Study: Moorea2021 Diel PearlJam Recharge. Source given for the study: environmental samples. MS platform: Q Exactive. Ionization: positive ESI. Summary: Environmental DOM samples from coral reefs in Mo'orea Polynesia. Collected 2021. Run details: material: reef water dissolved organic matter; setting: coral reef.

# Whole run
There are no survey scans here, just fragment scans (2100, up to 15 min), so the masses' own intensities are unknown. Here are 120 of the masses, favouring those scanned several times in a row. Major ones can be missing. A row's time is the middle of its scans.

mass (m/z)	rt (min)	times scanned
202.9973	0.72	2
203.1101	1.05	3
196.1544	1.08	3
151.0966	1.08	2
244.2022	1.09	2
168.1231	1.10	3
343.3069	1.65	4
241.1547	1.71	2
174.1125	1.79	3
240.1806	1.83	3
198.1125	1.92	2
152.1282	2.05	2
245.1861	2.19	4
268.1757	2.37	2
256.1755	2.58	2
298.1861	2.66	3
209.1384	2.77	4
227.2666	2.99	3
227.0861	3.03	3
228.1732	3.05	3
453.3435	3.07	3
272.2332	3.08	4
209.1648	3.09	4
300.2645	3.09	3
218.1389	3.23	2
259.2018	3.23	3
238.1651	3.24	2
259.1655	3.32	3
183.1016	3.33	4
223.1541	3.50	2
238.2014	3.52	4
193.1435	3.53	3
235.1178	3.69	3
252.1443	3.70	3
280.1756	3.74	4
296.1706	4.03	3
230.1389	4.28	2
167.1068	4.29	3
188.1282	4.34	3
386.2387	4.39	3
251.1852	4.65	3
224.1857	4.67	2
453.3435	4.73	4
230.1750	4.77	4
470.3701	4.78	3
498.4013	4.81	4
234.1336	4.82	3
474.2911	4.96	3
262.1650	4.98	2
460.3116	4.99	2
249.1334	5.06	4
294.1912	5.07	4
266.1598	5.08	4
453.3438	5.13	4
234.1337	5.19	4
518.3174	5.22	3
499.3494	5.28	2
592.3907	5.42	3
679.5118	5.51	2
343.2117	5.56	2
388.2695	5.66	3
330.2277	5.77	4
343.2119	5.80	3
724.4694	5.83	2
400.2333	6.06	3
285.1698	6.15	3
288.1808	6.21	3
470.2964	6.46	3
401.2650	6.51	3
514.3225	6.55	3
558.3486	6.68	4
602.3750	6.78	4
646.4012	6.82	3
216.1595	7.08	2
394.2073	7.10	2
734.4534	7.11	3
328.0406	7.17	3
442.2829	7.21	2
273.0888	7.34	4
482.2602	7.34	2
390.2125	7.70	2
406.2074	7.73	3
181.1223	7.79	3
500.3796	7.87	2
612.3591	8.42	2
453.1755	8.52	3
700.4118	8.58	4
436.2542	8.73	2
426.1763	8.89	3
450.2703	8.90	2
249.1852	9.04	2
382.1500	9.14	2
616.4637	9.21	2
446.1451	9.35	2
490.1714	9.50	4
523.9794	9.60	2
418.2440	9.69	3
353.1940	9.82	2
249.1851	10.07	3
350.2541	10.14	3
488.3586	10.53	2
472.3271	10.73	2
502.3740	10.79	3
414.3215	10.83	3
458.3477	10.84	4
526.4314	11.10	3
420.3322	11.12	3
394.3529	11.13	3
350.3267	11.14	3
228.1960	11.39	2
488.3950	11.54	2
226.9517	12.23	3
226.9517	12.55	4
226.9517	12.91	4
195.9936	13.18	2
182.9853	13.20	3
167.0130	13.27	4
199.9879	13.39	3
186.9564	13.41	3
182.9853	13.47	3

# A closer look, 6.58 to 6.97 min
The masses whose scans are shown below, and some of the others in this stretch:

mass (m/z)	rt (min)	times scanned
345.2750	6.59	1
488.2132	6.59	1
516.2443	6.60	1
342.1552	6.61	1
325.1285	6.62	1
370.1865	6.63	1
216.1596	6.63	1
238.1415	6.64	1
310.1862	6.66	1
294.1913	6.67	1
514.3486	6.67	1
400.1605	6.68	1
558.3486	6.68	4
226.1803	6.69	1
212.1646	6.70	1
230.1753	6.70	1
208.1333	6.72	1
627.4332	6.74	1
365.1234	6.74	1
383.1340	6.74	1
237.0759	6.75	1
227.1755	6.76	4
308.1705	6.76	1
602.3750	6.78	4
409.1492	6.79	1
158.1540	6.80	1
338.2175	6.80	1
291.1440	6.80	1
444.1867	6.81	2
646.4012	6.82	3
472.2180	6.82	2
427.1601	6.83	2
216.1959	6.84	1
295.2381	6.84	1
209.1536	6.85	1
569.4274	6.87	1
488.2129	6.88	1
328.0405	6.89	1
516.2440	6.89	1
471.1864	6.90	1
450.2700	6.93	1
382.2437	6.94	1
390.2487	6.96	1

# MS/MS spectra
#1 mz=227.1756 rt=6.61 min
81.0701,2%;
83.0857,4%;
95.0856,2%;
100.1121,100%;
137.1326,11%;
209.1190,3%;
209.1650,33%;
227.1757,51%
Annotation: Composition C12H23N2O2+; not identified further. Estimated probability 1.00.

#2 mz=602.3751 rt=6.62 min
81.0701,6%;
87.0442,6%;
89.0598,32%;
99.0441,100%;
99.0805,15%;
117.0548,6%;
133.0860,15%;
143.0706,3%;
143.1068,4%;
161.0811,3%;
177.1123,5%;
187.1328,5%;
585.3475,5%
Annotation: C27H56NO13+; most likely C27H52O13 as [M+NH4]+. No structure assigned. Estimated probability 0.98.

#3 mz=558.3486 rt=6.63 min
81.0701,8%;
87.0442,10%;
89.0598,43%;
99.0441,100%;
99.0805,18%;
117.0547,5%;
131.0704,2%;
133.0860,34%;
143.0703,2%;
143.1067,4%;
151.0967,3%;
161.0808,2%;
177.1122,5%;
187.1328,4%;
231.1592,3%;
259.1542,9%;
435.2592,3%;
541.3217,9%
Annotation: C25H52NO12+; most likely C25H48O12 as [M+NH4]+. No structure assigned. Estimated probability 0.98.

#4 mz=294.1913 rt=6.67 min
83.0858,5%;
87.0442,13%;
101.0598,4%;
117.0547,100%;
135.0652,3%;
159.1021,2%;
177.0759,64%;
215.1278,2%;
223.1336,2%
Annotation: C13H28NO6+; most likely C13H24O6 as [M+NH4]+. No structure assigned. Estimated probability 0.99.

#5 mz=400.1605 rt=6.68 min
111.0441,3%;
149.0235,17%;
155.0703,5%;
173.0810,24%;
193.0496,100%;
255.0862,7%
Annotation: C18H26NO9+; most likely C18H22O9 as [M+NH4]+. No structure assigned. Estimated probability 1.00.

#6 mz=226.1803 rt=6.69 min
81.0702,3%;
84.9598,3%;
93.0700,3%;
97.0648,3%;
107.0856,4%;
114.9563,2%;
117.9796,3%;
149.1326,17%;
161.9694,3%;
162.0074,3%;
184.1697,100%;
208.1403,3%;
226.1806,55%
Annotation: Composition C13H24NO2+; not identified further. Estimated probability 1.00.
Structure candidates, most likely first:
42% 11-acetamidoundecanoic acid, CC(=O)NCCCCCCCCCCC(=O)O as [M+H-H2O]+
4% 1-acetyl-azacyclododecan-2-one, CC(=O)N1CCCCCCCCCCC1=O as [M+H]+
54% none of these

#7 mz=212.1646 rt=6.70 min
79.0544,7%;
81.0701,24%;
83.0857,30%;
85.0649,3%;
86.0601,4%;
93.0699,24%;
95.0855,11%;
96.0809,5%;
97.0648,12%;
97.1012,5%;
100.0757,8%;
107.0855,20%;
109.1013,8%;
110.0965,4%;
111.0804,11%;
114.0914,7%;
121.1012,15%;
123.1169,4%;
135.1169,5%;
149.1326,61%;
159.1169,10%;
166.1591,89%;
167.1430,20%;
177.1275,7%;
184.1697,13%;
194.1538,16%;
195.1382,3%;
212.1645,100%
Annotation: Composition C12H22NO2+; not identified further. Estimated probability 1.00.

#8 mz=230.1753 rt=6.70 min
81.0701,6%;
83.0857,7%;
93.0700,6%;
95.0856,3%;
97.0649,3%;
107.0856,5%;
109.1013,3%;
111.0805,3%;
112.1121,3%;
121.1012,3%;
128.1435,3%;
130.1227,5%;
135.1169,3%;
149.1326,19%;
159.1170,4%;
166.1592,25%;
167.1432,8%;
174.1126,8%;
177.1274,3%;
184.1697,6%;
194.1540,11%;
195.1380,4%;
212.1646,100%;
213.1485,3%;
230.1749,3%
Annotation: C12H24NO3+; most likely C12H23NO3 as [M+H]+. No structure assigned. Estimated probability 0.98. Class: Fatty Acyls.
Structure candidates for C12H23NO3 [M+H]+, most likely first:
21% 12-amino-12-oxododecanoic acid, NC(=O)CCCCCCCCCCC(=O)O (in silico)
79% none of these

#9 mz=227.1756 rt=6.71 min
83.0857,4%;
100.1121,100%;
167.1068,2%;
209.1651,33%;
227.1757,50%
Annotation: Composition C12H23N2O2+; not identified further. Estimated probability 1.00.

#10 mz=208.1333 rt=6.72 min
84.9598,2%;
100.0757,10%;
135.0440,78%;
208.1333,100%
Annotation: Composition C12H18NO2+; not identified further. Estimated probability 1.00.

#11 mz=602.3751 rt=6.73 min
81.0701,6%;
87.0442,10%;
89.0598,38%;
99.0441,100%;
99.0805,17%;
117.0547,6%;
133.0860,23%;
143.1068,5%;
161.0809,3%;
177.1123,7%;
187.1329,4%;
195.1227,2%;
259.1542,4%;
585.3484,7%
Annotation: C27H56NO13+; most likely C27H52O13 as [M+NH4]+. No structure assigned. Estimated probability 0.99.

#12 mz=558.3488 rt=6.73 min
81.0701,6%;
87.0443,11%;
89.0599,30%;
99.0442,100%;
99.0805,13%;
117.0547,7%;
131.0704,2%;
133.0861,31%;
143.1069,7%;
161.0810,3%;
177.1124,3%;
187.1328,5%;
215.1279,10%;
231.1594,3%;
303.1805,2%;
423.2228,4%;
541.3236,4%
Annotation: C25H52NO12+; most likely C25H48O12 as [M+NH4]+. No structure assigned. Estimated probability 0.97.

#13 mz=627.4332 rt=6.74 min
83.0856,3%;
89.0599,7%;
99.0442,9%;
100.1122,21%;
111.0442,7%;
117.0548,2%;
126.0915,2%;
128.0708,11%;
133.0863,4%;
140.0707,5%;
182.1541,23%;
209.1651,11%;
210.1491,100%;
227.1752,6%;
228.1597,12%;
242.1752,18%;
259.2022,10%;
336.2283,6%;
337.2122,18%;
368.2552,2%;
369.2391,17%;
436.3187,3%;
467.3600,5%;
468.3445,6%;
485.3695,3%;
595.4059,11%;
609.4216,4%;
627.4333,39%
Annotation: C32H59N4O8+; most likely C32H58N4O8 as [M+H]+. No structure assigned. Estimated probability 0.99.

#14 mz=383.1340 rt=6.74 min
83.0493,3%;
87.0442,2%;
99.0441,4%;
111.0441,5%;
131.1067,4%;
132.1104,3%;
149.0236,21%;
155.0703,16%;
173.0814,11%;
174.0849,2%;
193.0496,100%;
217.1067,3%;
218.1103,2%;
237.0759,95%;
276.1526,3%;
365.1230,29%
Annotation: Appears at about the same time as scan 5, and the two masses fit one molecule, C18H22O9, as [M+NH4]+ there and [M+H]+ here. So this ion is probably C18H23O9+.

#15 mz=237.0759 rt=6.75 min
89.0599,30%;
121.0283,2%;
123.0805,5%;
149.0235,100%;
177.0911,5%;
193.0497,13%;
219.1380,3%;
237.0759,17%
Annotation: Composition C12H13O5+; not identified further. Estimated probability 1.00.

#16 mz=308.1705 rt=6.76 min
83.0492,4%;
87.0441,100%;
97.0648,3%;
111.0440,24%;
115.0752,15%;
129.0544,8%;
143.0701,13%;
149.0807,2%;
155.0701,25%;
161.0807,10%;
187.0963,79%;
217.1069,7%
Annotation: C13H26NO7+; most likely C13H22O7 as [M+NH4]+. No structure assigned. Estimated probability 0.99.
Structure candidates for C13H22O7 [M+NH4]+, most likely first:
11% COC(=O)CCCCC(=O)OCCOCCOC(C)=O (in silico)
89% none of these

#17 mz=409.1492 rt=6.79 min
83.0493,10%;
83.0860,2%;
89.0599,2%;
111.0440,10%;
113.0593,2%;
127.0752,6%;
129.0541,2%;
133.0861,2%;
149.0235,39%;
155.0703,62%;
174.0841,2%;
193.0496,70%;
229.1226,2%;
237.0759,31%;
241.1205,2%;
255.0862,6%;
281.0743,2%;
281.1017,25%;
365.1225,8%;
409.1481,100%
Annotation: Tentatively O=C1CCCCC(=O)OCCOC(=O)c2ccccc2C(=O)OCCOCCO1 or a related isomer (C20H24O9, [M+H]+). Estimated probability 0.51. Class: Carboxylic acids and derivatives.
Structure candidates for C20H24O9 [M+H]+, most likely first:
9% O=C1CCCCC(=O)OCCOC(=O)c2ccccc2C(=O)OCCOCCO1
9% O=C1CCCCC(=O)OCCOC(=O)c2cccc(c2)C(=O)OCCOCCO1
82% none of these

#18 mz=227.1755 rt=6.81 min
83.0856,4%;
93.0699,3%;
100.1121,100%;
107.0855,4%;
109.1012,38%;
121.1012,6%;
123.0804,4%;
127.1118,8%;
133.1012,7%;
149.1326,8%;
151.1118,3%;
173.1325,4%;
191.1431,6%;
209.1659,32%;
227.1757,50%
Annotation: Ion formula probably C12H23N2O2+. Estimated probability 0.67.

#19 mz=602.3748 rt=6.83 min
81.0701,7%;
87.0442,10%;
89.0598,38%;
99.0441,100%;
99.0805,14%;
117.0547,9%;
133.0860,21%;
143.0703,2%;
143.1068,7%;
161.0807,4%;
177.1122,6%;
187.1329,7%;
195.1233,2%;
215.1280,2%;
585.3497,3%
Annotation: C27H56NO13+; most likely C27H52O13 as [M+NH4]+. No structure assigned. Estimated probability 0.99.

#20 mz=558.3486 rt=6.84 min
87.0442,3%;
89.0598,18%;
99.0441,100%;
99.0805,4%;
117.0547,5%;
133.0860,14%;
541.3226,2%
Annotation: C25H52NO12+; most likely C25H48O12 as [M+NH4]+. No structure assigned. Estimated probability 0.95.

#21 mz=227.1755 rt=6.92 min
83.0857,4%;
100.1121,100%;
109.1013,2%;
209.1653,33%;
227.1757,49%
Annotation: Composition C12H23N2O2+; not identified further. Estimated probability 1.00.

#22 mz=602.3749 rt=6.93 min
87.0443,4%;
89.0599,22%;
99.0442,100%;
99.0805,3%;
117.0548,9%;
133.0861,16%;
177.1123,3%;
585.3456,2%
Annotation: C27H56NO13+; most likely C27H52O13 as [M+NH4]+. No structure assigned. Estimated probability 0.97.

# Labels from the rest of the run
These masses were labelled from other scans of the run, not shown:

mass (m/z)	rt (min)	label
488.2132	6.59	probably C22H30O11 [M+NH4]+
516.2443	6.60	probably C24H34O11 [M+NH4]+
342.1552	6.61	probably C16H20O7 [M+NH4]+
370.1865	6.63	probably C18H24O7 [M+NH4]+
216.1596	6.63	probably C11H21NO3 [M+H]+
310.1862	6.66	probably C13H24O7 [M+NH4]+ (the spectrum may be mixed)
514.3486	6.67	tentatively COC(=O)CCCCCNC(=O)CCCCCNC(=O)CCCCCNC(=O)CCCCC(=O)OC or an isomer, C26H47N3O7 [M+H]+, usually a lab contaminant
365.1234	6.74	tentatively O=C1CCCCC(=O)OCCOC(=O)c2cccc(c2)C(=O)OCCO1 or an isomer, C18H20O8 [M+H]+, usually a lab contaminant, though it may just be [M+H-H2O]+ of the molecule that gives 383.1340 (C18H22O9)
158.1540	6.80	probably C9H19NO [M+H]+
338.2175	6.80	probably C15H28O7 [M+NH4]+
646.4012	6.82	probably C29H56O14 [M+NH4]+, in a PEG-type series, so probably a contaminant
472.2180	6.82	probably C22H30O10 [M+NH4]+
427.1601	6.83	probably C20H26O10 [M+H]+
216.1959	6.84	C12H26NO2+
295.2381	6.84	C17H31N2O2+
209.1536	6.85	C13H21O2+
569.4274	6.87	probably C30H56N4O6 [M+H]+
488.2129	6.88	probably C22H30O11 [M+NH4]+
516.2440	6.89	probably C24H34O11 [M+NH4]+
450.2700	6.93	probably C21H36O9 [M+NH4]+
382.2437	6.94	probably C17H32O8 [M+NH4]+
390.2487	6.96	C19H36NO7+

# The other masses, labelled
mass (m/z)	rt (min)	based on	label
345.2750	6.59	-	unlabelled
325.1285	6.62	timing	probably [M+H]+ of the molecule that gives 342.1552 (C16H20O7)
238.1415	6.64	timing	probably [M+Na]+ of the molecule that gives 216.1596 (C11H21NO3)
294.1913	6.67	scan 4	probably C13H24O6 [M+NH4]+
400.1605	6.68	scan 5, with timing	probably [M+NH4]+ of the molecule that gives 383.1340 (C18H22O9)
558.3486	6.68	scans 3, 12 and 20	probably C25H48O12 [M+NH4]+, in a PEG-type series, so probably a contaminant
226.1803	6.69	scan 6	C13H24NO2+
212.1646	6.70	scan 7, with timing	probably [M+H-H2O]+ of the molecule that gives 230.1753 (C12H23NO3)
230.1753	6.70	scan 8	probably C12H23NO3 [M+H]+
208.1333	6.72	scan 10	C12H18NO2+
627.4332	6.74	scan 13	probably C32H58N4O8 [M+H]+
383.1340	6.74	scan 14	probably C18H22O9 [M+H]+
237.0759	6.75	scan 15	C12H13O5+
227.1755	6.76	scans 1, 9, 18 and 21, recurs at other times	C12H23N2O2+ (perhaps background, or a peak's tail)
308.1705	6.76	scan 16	probably C13H22O7 [M+NH4]+
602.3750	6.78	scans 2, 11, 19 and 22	probably C27H52O13 [M+NH4]+, in a PEG-type series, so probably a contaminant
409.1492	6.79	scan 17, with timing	tentatively O=C1CCCCC(=O)OCCOC(=O)c2ccccc2C(=O)OCCOCCO1 or an isomer, C20H24O9 [M+H]+, usually a lab contaminant, though it may just be [M+H-H2O]+ of the molecule that gives 427.1601 (C20H26O10)
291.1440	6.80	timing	probably [M+H]+ of the molecule that gives 308.1705 (C13H22O7)
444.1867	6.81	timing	probably [M+NH4]+ of the molecule that gives 427.1601 (C20H26O10)
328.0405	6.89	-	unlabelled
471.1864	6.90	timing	probably [M+H]+ of the molecule that gives 488.2129 (C22H30O11)

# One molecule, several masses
- At 6.61 min, 2 masses probably come from one molecule, C16H20O7: 342.1552 [M+NH4]+ and 325.1285 [M+H]+.
- At 6.63 min, 2 masses probably come from one molecule, C11H21NO3: 216.1596 [M+H]+ and 238.1415 [M+Na]+.
- At 6.70 min, 2 masses probably come from one molecule, C12H23NO3: 230.1753 [M+H]+ and 212.1646 [M+H-H2O]+.
- At 6.74 min, 2 masses probably come from one molecule, C18H22O9: 383.1340 [M+H]+ and 400.1605 [M+NH4]+.
- At 6.76 min, 2 masses probably come from one molecule, C13H22O7: 308.1705 [M+NH4]+ and 291.1440 [M+H]+.
- At 6.83 min, 2 masses probably come from one molecule, C20H26O10: 427.1601 [M+H]+ and 444.1867 [M+NH4]+.
- At 6.88 min, 2 masses probably come from one molecule, C22H30O11: 488.2129 [M+NH4]+ and 471.1864 [M+H]+.